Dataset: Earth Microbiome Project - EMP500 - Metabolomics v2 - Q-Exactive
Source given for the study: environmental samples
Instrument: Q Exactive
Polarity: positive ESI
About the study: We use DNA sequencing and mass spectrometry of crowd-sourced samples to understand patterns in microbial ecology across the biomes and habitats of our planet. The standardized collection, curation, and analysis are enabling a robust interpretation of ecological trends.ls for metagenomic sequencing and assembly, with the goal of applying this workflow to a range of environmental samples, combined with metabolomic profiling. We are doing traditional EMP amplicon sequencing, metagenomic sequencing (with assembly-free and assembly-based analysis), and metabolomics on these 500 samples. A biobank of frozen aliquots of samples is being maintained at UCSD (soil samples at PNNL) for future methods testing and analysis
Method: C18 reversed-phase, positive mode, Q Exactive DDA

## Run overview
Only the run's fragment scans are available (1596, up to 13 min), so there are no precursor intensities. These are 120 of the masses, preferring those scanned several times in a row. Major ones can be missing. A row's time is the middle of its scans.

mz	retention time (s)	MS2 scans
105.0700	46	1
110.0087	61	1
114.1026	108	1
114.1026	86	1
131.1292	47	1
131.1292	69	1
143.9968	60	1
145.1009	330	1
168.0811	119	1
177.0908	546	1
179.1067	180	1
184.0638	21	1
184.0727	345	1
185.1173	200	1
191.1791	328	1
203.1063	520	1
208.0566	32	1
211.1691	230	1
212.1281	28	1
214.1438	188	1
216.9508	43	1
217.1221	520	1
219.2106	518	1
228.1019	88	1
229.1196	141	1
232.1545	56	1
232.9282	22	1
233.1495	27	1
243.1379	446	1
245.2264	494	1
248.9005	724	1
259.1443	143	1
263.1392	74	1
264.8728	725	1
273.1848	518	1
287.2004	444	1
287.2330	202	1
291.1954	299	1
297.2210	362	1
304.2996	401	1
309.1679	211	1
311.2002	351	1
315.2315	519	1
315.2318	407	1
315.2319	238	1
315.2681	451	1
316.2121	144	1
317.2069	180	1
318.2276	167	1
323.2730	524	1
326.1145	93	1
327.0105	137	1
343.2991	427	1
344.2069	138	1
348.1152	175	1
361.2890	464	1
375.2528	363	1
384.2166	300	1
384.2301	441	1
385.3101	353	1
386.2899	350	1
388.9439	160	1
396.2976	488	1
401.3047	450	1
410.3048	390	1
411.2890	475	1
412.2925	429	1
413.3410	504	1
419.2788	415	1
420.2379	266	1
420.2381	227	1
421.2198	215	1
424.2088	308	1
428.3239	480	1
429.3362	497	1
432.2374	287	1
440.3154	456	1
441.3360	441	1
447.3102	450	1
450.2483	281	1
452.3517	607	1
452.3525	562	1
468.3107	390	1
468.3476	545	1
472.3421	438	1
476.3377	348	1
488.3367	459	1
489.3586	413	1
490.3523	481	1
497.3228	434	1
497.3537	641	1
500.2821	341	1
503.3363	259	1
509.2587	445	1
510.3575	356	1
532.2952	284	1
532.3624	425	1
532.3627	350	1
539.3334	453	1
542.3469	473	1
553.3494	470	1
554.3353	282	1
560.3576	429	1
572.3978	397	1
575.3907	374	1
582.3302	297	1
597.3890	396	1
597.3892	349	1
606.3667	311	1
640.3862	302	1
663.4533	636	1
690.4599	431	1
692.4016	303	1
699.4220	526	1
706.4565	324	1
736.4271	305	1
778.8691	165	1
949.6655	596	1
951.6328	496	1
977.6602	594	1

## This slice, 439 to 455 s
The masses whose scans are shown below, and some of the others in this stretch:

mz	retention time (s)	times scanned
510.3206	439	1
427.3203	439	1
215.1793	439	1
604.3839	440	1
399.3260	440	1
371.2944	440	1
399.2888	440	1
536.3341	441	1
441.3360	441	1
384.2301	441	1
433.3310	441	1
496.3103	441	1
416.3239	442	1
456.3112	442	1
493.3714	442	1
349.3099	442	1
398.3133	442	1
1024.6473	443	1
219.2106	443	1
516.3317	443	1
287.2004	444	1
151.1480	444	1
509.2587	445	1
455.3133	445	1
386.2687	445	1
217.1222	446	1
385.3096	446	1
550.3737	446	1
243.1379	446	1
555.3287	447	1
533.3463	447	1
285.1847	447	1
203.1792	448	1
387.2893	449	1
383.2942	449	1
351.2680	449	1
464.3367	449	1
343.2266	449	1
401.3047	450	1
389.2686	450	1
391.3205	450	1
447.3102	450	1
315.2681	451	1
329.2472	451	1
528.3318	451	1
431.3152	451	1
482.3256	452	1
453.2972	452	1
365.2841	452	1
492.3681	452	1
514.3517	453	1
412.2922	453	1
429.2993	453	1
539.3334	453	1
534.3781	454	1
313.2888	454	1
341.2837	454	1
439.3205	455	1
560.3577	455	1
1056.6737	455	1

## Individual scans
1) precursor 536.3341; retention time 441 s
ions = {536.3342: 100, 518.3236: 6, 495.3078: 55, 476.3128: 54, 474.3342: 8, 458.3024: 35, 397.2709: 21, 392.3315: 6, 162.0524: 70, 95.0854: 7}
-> Best ion formula, uncertain: C26H51NO8P+. This spectrum alone may not be enough to confirm it. Confidence 0.68.
Assigned peaks:
  536.3342 precursor
  518.3236 C26H49NO7P+ (H2O lost)
  495.3078 C24H48O8P+ (C2H3N lost)
  476.3128 C24H47NO6P+ (C2H4O2 lost)
  474.3342 C25H49NO5P+ (CH2O3 lost)
  458.3024 C24H45NO5P+ (C2H6O3 lost)
  397.2709 C19H42O6P+ (C7H9NO2 lost)
  95.0854 C7H11+

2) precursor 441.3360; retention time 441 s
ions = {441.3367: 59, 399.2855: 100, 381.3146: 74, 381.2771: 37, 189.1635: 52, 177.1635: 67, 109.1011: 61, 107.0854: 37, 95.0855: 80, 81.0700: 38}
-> Ion formula C29H45O3+; adduct and structure open. Confidence 1.00.
Assigned peaks:
  441.3367 precursor
  381.3146 C27H41O+ (C2H4O2 lost)
  189.1635 C14H21+
  177.1635 C13H21+
  109.1011 C8H13+
  107.0854 C8H11+
  95.0855 C7H11+
  81.0700 C6H9+

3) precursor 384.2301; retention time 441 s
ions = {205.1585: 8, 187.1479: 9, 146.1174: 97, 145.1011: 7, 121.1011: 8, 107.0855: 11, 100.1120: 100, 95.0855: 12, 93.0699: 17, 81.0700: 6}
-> By mass alone: 146.1174 C7H16NO2+, 145.1011 C11H13+, 107.0855 C8H11+, 100.1120 C6H14N+, 95.0855 C7H11+, 93.0699 C7H9+, 81.0700 C6H9+. Candidate ion formulas, none certain: C20H35NO4P+ 0.19.

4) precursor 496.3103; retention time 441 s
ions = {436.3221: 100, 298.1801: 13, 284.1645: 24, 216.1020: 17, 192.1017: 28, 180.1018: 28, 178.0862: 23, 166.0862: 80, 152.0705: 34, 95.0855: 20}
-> By mass alone: 152.0705 C8H10NO2+, 95.0855 C7H11+.

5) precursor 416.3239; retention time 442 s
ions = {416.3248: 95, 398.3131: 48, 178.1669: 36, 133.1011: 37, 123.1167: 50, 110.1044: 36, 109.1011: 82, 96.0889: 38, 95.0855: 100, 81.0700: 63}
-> Ion formula C27H43O3+; adduct and structure open. The selected precursor is its M+1 isotope peak. Confidence 0.94.

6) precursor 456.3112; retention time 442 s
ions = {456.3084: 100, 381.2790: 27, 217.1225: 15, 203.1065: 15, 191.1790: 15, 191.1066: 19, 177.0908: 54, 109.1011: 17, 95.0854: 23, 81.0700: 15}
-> Ion formula C28H42NO4+; adduct and structure open. Confidence 0.98.
Assigned peaks:
  456.3084 precursor
  381.2790 C26H37O2+ (C2H5NO2 lost)
  217.1225 C14H17O2+
  203.1065 C13H15O2+
  191.1790 C14H23+
  191.1066 C12H15O2+
  177.0908 C11H13O2+
  109.1011 C8H13+
  95.0854 C7H11+
  81.0700 C6H9+

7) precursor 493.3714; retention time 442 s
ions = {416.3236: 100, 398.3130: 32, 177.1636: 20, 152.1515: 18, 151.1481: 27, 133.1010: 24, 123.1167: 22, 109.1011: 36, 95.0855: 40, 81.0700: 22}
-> Likely formula C29H46O5 ([M+NH4]+, ion C29H50NO5+). The selected precursor is its M+1 isotope peak. Confidence 0.88.

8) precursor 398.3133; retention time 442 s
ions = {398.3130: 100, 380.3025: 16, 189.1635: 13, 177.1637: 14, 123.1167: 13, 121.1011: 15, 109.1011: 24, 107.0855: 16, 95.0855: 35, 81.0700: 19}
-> Ion formula C27H41O2+; adduct and structure open. The selected precursor is its M+1 isotope peak. Confidence 0.96.

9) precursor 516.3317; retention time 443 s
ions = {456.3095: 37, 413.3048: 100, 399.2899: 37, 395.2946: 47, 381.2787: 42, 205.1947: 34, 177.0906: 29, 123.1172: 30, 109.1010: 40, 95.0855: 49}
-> Ion formula C30H46NO6+; adduct and structure open. Confidence 0.99.
Assigned peaks:
  456.3095 C28H42NO4+ (C2H4O2 lost)
  413.3048 C27H41O3+ (C3H5NO3 lost)
  399.2899 C26H39O3+ (C4H7NO3 lost)
  395.2946 C27H39O2+ (C3H7NO4 lost)
  381.2787 C26H37O2+ (C4H9NO4 lost)
  205.1947 C15H25+
  177.0906 C11H13O2+
  109.1010 C8H13+
  95.0855 C7H11+

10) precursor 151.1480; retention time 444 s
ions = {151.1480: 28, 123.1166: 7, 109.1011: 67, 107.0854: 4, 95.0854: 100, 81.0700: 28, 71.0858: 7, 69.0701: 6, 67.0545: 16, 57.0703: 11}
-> Ion formula C11H19+; adduct and structure open. Confidence 1.00.
Assigned peaks:
  151.1480 precursor
  109.1011 C8H13+ (C3H6 lost)
  107.0854 C8H11+ (C3H8 lost)
  95.0854 C7H11+ (C4H8 lost)
  81.0700 C6H9+ (C5H10 lost)
  71.0858 C5H11+ (C6H8 lost)
  69.0701 C5H9+ (C6H10 lost)
  67.0545 C5H7+ (C6H12 lost)
  57.0703 C4H9+ (C7H10 lost)

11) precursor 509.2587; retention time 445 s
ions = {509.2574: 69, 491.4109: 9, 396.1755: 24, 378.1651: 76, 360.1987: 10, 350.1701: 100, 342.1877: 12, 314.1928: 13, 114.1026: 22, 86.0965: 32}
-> By mass alone: 114.1026 C5H12N3+, 86.0965 C5H12N+. Possible markers: 86.0965 (leucine or isoleucine immonium).

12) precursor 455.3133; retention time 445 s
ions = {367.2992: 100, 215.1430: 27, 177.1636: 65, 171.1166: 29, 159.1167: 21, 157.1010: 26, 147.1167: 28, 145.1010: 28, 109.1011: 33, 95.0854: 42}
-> Best ion formula, uncertain: C29H43O4+. This scan alone may not settle the call. Confidence 0.82.
Assigned peaks:
  367.2992 C26H39O+ (C3H4O3 lost)
  215.1430 C15H19O+
  177.1636 C13H21+
  171.1166 C13H15+
  159.1167 C12H15+
  157.1010 C12H13+
  147.1167 C11H15+
  145.1010 C11H13+
  109.1011 C8H13+
  95.0854 C7H11+

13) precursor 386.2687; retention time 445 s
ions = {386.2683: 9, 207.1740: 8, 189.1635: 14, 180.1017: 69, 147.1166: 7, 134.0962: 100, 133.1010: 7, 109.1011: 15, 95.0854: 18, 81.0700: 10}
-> Ion formula C24H36NO3+; adduct and structure open. Confidence 0.99.
Assigned peaks:
  386.2683 precursor
  207.1740 C14H23O+ (C10H13NO2 lost)
  189.1635 C14H21+ (C10H15NO3 lost)
  180.1017 C10H14NO2+
  147.1166 C11H15+
  134.0962 C9H12N+
  109.1011 C8H13+
  95.0854 C7H11+
  81.0700 C6H9+

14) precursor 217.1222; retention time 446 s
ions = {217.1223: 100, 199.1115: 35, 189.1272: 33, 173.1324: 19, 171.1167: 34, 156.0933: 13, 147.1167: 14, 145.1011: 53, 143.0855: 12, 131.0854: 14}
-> Ion formula C14H17O2+; adduct and structure open. Confidence 1.00.
Assigned peaks:
  217.1223 precursor
  199.1115 C14H15O+ (H2O lost)
  189.1272 C13H17O+ (CO lost)
  173.1324 C13H17+ (CO2 lost)
  171.1167 C13H15+ (CH2O2 lost)
  156.0933 C12H12+•
  147.1167 C11H15+ (C3H2O2 lost)
  145.1011 C11H13+ (C3H4O2 lost)
  143.0855 C11H11+ (C3H6O2 lost)
  131.0854 C10H11+ (C4H6O2 lost)

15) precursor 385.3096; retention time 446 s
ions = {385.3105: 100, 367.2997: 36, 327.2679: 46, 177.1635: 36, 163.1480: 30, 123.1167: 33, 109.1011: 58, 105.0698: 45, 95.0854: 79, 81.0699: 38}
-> Ion formula C26H41O2+; adduct and structure open. Confidence 1.00.
Assigned peaks:
  385.3105 precursor
  367.2997 C26H39O+ (H2O lost)
  327.2679 C23H35O+ (C3H6O lost)
  177.1635 C13H21+
  163.1480 C12H19+
  109.1011 C8H13+
  105.0698 C8H9+
  95.0854 C7H11+
  81.0699 C6H9+

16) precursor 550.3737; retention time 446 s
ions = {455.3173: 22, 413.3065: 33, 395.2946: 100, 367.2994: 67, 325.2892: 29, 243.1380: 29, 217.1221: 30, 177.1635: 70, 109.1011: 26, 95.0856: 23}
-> Ion formula C31H52NO7+; adduct and structure open. Confidence 1.00.
Assigned peaks:
  413.3065 C30H39N+•
  367.2994 C26H39O+ (C5H13NO6 lost)
  325.2892 C24H37+
  243.1380 C16H19O2+
  217.1221 C14H17O2+
  177.1635 C13H21+
  109.1011 C8H13+
  95.0856 C7H11+

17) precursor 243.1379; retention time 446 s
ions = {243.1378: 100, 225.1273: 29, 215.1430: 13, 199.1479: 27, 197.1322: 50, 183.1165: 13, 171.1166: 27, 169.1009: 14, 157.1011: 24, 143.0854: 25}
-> Ion formula C16H19O2+; adduct and structure open. Confidence 1.00.
Assigned peaks:
  243.1378 precursor
  225.1273 C16H17O+ (H2O lost)
  215.1430 C15H19O+ (CO lost)
  199.1479 C15H19+ (CO2 lost)
  197.1322 C15H17+ (CH2O2 lost)
  183.1165 C14H15+ (C2H4O2 lost)
  171.1166 C13H15+ (C3H4O2 lost)
  169.1009 C13H13+ (C3H6O2 lost)
  157.1011 C12H13+ (C4H6O2 lost)
  143.0854 C11H11+ (C5H8O2 lost)

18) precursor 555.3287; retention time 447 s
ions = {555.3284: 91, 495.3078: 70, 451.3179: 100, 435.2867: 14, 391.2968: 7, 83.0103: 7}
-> Likely formula C31H48O7 ([M+Na]+, ion C31H48NaO7+). Confidence 0.99. Class: Steroids and steroid derivatives.
Assigned peaks:
  555.3284 precursor
  495.3078 C29H44NaO5+ (C2H4O2 lost)
  451.3179 C28H44NaO3+ (C3H4O4 lost)
  435.2867 C27H40NaO3+ (C4H8O4 lost)
  391.2968 C26H40NaO+ (C5H8O6 lost)
  83.0103 C2H4NaO2+

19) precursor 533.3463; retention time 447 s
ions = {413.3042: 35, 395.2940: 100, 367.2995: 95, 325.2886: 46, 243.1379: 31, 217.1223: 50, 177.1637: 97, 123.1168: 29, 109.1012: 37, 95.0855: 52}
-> Appears at about the same time as scan 18, and the two masses fit one molecule, C31H48O7, as [M+Na]+ there and [M+H]+ here. So this ion is probably C31H49O7+.
Assigned peaks:
  413.3042 C27H41O3+ (C4H8O4 lost)
  395.2940 C27H39O2+ (C4H10O5 lost)
  367.2995 C26H39O+ (C5H10O6 lost)
  325.2886 C24H37+
  243.1379 C16H19O2+
  217.1223 C14H17O2+
  177.1637 C13H21+
  109.1012 C8H13+
  95.0855 C7H11+

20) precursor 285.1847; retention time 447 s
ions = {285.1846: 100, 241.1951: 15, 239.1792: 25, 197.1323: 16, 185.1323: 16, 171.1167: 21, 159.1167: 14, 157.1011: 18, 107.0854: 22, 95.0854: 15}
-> Ion formula C19H25O2+; adduct and structure open. Possibly formed in the source. Confidence 0.99.
Assigned peaks:
  285.1846 precursor
  241.1951 C18H25+ (CO2 lost)
  239.1792 C18H23+ (CH2O2 lost)
  197.1323 C15H17+ (C4H8O2 lost)
  185.1323 C14H17+ (C5H8O2 lost)
  171.1167 C13H15+ (C6H10O2 lost)
  159.1167 C12H15+ (C7H10O2 lost)
  157.1011 C12H13+ (C7H12O2 lost)
  107.0854 C8H11+ (C11H14O2 lost)
  95.0854 C7H11+ (C12H14O2 lost)

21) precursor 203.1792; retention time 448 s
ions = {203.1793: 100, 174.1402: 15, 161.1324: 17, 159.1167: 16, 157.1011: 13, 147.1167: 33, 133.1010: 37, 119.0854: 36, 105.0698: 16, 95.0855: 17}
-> Ion formula C15H23+; adduct and structure open. Confidence 1.00.
Assigned peaks:
  203.1793 precursor
  174.1402 C13H18+•
  161.1324 C12H17+ (C3H6 lost)
  159.1167 C12H15+ (C3H8 lost)
  147.1167 C11H15+ (C4H8 lost)
  119.0854 C9H11+ (C6H12 lost)
  105.0698 C8H9+ (C7H14 lost)
  95.0855 C7H11+ (C8H12 lost)

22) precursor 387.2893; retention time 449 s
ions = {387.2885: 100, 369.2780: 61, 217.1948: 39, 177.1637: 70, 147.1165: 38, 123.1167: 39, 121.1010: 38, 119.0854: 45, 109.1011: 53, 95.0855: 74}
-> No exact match. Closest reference: Obeticholic acid, CCC1C(O)C2C3CCC(C(C)CCC(=O)O)C3(C)CCC2C2(C)CCC(O)CC12 ([M+H-2H2O]+ 385.3101), shifted by +1.9793 (+O -CH2). That gives C25H39O3+. The formula is firmer than the structure.
Assigned peaks:
  387.2885 precursor
  177.1637 C13H21+
  147.1165 C11H15+
  119.0854 C9H11+
  109.1011 C8H13+
  95.0855 C7H11+

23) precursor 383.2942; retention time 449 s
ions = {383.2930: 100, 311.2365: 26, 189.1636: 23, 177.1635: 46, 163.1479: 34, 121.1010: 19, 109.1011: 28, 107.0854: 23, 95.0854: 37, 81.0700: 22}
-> Ion formula C26H39O2+; adduct and structure open. Confidence 1.00.
Assigned peaks:
  383.2930 precursor
  311.2365 C22H31O+ (C4H8O lost)
  189.1636 C14H21+ (C12H18O2 lost)
  177.1635 C13H21+
  163.1479 C12H19+
  109.1011 C8H13+
  107.0854 C8H11+
  95.0854 C7H11+
  81.0700 C6H9+

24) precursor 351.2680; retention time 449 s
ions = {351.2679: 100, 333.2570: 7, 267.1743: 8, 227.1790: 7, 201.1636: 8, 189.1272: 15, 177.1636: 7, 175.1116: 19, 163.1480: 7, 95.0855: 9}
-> Ion formula C25H35O+; adduct and structure open. Confidence 1.00.
Assigned peaks:
  351.2679 precursor
  333.2570 C25H33+ (H2O lost)
  267.1743 C19H23O+ (C6H12 lost)
  227.1790 C17H23+ (C8H12O lost)
  201.1636 C15H21+ (C10H14O lost)
  189.1272 C13H17O+ (C12H18 lost)
  177.1636 C13H21+ (C12H14O lost)
  175.1116 C12H15O+ (C13H20 lost)
  163.1480 C12H19+ (C13H16O lost)
  95.0855 C7H11+

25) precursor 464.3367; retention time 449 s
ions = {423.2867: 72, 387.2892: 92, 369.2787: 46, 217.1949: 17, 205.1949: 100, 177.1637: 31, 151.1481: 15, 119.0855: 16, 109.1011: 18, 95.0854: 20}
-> Likely formula C27H42O5 ([M+NH4]+, ion C27H46NO5+). Confidence 0.99.
Assigned peaks:
  387.2892 C25H39O3+ (C2H7NO2 lost)
  369.2787 C25H37O2+
  217.1949 C16H25+
  205.1949 C15H25+
  177.1637 C13H21+
  151.1481 C11H19+
  119.0855 C9H11+
  109.1011 C8H13+
  95.0854 C7H11+

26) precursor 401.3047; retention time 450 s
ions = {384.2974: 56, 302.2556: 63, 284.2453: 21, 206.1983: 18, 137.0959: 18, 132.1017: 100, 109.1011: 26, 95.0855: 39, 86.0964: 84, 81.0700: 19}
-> By mass alone: 137.0959 C9H13O+, 132.1017 C6H14NO2+, 109.1011 C8H13+, 95.0855 C7H11+, 86.0964 C5H12N+, 81.0700 C6H9+. Possible markers: 86.0964 (leucine or isoleucine immonium).

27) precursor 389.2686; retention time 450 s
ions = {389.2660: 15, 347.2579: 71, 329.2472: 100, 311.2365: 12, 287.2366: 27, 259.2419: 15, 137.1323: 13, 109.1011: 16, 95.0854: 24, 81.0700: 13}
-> Ion formula C24H37O4+; adduct and structure open. Confidence 1.00.
Assigned peaks:
  389.2660 precursor
  347.2579 C22H35O3+ (C2H2O lost)
  329.2472 C22H33O2+ (C2H4O2 lost)
  311.2365 C22H31O+ (C2H6O3 lost)
  287.2366 C20H31O+ (C4H6O3 lost)
  259.2419 C19H31+ (C5H6O4 lost)
  137.1323 C10H17+
  109.1011 C8H13+
  95.0854 C7H11+
  81.0700 C6H9+

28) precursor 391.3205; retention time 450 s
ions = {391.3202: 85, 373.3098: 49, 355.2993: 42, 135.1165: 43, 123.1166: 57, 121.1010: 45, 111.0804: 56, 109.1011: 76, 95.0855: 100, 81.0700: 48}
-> Ion formula C25H43O3+; adduct and structure open. Confidence 0.99.
Assigned peaks:
  391.3202 precursor
  373.3098 C25H41O2+ (H2O lost)
  355.2993 C25H39O+ (2 H2O lost)
  111.0804 C7H11O+
  109.1011 C8H13+
  95.0855 C7H11+
  81.0700 C6H9+

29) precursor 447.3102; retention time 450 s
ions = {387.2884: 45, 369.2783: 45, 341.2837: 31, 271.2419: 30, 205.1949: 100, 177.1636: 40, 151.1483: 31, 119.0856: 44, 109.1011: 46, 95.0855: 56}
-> Elutes with scan 25, and the two masses fit one molecule, C27H42O5, as [M+NH4]+ there and [M+H]+ here. The ion is then C27H43O5+.
Assigned peaks:
  387.2884 C25H39O3+ (C2H4O2 lost)
  369.2783 C25H37O2+ (C2H6O3 lost)
  341.2837 C24H37O+ (C3H6O4 lost)
  271.2419 C20H31+ (C7H12O5 lost)
  205.1949 C15H25+
  177.1636 C13H21+
  151.1483 C11H19+
  119.0856 C9H11+
  109.1011 C8H13+
  95.0855 C7H11+

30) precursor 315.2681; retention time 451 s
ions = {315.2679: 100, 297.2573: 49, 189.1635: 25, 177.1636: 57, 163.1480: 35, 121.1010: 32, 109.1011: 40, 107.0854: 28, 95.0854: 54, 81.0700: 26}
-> Ion formula C22H35O+; adduct and structure open. Possibly formed in the source. Confidence 1.00.
Assigned peaks:
  315.2679 precursor
  297.2573 C22H33+ (H2O lost)
  189.1635 C14H21+ (C8H14O lost)
  177.1636 C13H21+ (C9H14O lost)
  163.1480 C12H19+ (C10H16O lost)
  109.1011 C8H13+
  107.0854 C8H11+
  95.0854 C7H11+
  81.0700 C6H9+

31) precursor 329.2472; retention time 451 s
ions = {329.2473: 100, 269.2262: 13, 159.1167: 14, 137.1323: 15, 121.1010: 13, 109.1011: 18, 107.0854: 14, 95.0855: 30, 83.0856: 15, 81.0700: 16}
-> Ion formula C22H33O2+; adduct and structure open. Confidence 0.99.
Assigned peaks:
  329.2473 precursor
  269.2262 C20H29+ (C2H4O2 lost)
  159.1167 C12H15+ (C10H18O2 lost)
  137.1323 C10H17+ (C12H16O2 lost)
  109.1011 C8H13+
  107.0854 C8H11+
  95.0855 C7H11+
  83.0856 C6H11+
  81.0700 C6H9+

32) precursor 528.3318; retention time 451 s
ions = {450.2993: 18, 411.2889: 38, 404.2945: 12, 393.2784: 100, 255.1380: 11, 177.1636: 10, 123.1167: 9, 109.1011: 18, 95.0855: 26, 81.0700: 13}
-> Likely formula C31H45NO6 ([M+H]+, ion C31H46NO6+). Confidence 0.88.
Assigned peaks:
  450.2993 C29H40NO3+ (C2H6O3 lost)
  411.2889 C27H39O3+ (C4H7NO3 lost)
  404.2945 C28H38NO+ (C3H8O5 lost)
  393.2784 C27H37O2+ (C4H9NO4 lost)
  255.1380 C17H19O2+
  177.1636 C13H21+
  109.1011 C8H13+
  95.0855 C7H11+
  81.0700 C6H9+

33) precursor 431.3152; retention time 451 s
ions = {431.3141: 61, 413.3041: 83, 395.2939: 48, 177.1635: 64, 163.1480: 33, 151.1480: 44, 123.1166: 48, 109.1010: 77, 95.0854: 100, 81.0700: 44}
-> Likely formula C27H42O4 ([M+H]+, ion C27H43O4+). Confidence 0.76.
Assigned peaks:
  431.3141 precursor
  413.3041 C27H41O3+ (H2O lost)
  395.2939 C27H39O2+ (2 H2O lost)
  177.1635 C13H21+
  163.1480 C12H19+
  151.1480 C11H19+
  109.1010 C8H13+
  95.0854 C7H11+
  81.0700 C6H9+

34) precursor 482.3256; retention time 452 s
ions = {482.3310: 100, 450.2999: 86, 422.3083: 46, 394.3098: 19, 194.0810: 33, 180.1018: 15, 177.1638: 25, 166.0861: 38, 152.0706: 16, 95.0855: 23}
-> Precursor loses CH4O to 450.2999. By mass alone: 152.0706 C8H10NO2+, 95.0855 C7H11+.

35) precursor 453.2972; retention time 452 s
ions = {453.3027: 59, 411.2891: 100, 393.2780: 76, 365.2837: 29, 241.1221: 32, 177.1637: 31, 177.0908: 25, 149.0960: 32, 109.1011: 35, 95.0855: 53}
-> Appears at about the same time as scan 33, and the two masses fit one molecule, C27H42O4, as [M+H]+ there and [M+Na]+ here. Going by this scan only: By mass alone: 149.0960 C10H13O+, 109.1011 C8H13+, 95.0855 C7H11+. Candidate ion formulas, none certain: C27H42NaO4+ 0.12.

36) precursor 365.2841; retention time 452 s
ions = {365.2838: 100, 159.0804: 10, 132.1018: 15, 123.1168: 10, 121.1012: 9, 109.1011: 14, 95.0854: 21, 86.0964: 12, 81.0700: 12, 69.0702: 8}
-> By mass alone: 132.1018 C6H14NO2+, 109.1011 C8H13+, 95.0854 C7H11+, 86.0964 C5H12N+, 81.0700 C6H9+, 69.0702 C5H9+. Possible markers: 86.0964 (leucine or isoleucine immonium).

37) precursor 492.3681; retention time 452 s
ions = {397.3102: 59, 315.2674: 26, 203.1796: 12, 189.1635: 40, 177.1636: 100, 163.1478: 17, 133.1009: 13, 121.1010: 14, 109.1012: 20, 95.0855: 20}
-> Ion formula C29H50NO5+; adduct and structure open. Confidence 0.98.
Assigned peaks:
  397.3102 C27H41O2+
  315.2674 C22H35O+ (C7H15NO4 lost)
  203.1796 C15H23+
  189.1635 C14H21+
  177.1636 C13H21+
  163.1478 C12H19+
  109.1012 C8H13+
  95.0855 C7H11+

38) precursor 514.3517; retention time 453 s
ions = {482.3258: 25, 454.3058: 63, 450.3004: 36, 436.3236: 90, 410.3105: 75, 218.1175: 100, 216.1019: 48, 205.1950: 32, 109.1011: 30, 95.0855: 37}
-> Best ion formula, uncertain: C31H48NO5+. This ion alone may not settle the call. Confidence 0.81.
Assigned peaks:
  482.3258 C30H44NO4+ (CH4O lost)
  450.3004 C29H40NO3+
  218.1175 C13H16NO2+
  216.1019 C13H14NO2+
  205.1950 C15H25+
  109.1011 C8H13+
  95.0855 C7H11+

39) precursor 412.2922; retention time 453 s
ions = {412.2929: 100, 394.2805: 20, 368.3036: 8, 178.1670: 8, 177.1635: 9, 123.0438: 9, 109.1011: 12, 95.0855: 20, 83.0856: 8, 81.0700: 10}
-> Best ion formula, uncertain: C27H39O3+. The selected precursor is its M+1 isotope peak. Confidence 0.59.

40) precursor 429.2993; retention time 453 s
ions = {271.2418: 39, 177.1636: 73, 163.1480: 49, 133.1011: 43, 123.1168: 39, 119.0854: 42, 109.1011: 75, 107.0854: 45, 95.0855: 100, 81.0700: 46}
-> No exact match. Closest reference: 3-O-acetyl-11-hydroxy-beta-boswellic acid, CC(=O)OC1CCC2(C)C(CCC3(C)C2C(O)C=C2C4C(C)C(C)CCC4(C)CCC23C)C1(C)C(=O)O ([M+H-H2O]+ 497.3625), shifted by -68.0626 (-C5H8). Ion formula C27H41O4+. The scaffold is a hypothesis.
Assigned peaks:
  271.2418 C20H31+ (C7H10O4 lost)
  177.1636 C13H21+
  163.1480 C12H19+
  119.0854 C9H11+
  109.1011 C8H13+
  107.0854 C8H11+
  95.0855 C7H11+
  81.0700 C6H9+

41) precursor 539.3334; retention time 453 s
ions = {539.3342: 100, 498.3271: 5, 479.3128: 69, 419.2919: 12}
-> Likely formula C31H48O6 ([M+Na]+, ion C31H48NaO6+). Confidence 0.97.
Candidates for C31H48O6 [M+Na]+, with the chance of each:
  CC(=O)OC1CC2C3CCC4=CC(=O)CCC4(C)C3CC(OC(C)=O)C2(C)C1C(C)(O)CCCC(C)C: 0.13
  CC(=O)OC1C=C2C(=O)CC3C(C(OC(C)=O)CC4(C)C(C(C)CCCC(C)(C)O)CCC34)C2(C)CC1: 0.04
  not listed: 0.83
Assigned peaks:
  539.3342 precursor
  479.3128 C29H44NaO4+ (C2H4O2 lost)
  419.2919 C27H40NaO2+ (C4H8O4 lost)

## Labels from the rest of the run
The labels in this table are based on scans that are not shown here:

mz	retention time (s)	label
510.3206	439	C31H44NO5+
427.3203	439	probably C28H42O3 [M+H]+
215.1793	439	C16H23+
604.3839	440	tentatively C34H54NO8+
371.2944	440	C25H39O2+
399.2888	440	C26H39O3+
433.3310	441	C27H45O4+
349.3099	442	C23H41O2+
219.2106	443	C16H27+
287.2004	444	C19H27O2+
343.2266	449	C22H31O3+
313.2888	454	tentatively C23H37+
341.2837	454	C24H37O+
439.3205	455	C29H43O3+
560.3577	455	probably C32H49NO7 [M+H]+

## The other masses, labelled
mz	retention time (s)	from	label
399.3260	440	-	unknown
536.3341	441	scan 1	tentatively C26H51NO8P+
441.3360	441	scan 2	C29H45O3+
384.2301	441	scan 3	unknown
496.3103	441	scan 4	unknown
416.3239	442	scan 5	perhaps an isotope peak of C27H43O3+
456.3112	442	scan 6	C28H42NO4+
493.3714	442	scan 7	perhaps an isotope peak of C29H50NO5+
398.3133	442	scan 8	perhaps an isotope peak of C27H41O2+
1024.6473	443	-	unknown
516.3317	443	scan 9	C30H46NO6+
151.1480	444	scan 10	C11H19+
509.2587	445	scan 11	unknown
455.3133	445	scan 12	tentatively C29H43O4+
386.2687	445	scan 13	C24H36NO3+
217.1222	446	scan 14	C14H17O2+
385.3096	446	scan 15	C26H41O2+
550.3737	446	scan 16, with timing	probably [M+NH4]+ of the molecule that gives 533.3463 (C31H48O7)
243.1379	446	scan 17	C16H19O2+
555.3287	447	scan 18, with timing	probably [M+Na]+ of the molecule that gives 533.3463 (C31H48O7)
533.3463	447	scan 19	probably C31H48O7 [M+H]+
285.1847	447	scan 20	C19H25O2+
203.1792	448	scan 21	C15H23+
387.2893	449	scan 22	C25H39O3+
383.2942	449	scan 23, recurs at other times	C26H39O2+ (perhaps background, or a peak's tail)
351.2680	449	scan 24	C25H35O+
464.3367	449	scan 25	probably C27H42O5 [M+NH4]+
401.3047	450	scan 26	unknown
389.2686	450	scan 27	C24H37O4+
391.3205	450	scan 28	C25H43O3+
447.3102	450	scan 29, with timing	probably [M+H]+ of the molecule that gives 464.3367 (C27H42O5)
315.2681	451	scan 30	C22H35O+
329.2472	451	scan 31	C22H33O2+
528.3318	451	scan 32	probably C31H45NO6 [M+H]+
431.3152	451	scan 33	probably C27H42O4 [M+H]+
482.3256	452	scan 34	unknown
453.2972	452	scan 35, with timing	probably [M+Na]+ of the molecule that gives 431.3152 (C27H42O4)
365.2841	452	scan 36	unknown
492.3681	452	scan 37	C29H50NO5+
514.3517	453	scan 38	tentatively C31H48NO5+
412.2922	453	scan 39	perhaps an isotope peak of C27H39O3+
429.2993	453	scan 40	C27H41O4+
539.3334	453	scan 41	probably C31H48O6 [M+Na]+
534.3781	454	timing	probably [M+NH4]+ of the molecule that gives 539.3334 (C31H48O6)
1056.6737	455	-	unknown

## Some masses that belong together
- At 447 s, 3 masses probably come from one molecule, C31H48O7: 533.3463 [M+H]+, 555.3287 [M+Na]+ and 550.3737 [M+NH4]+.
- At 449 s, 2 masses probably come from one molecule, C27H42O5: 464.3367 [M+NH4]+ and 447.3102 [M+H]+.
- At 451 s, 2 masses probably come from one molecule, C27H42O4: 431.3152 [M+H]+ and 453.2972 [M+Na]+.
- At 453 s, 2 masses probably come from one molecule, C31H48O6: 539.3334 [M+Na]+ and 534.3781 [M+NH4]+.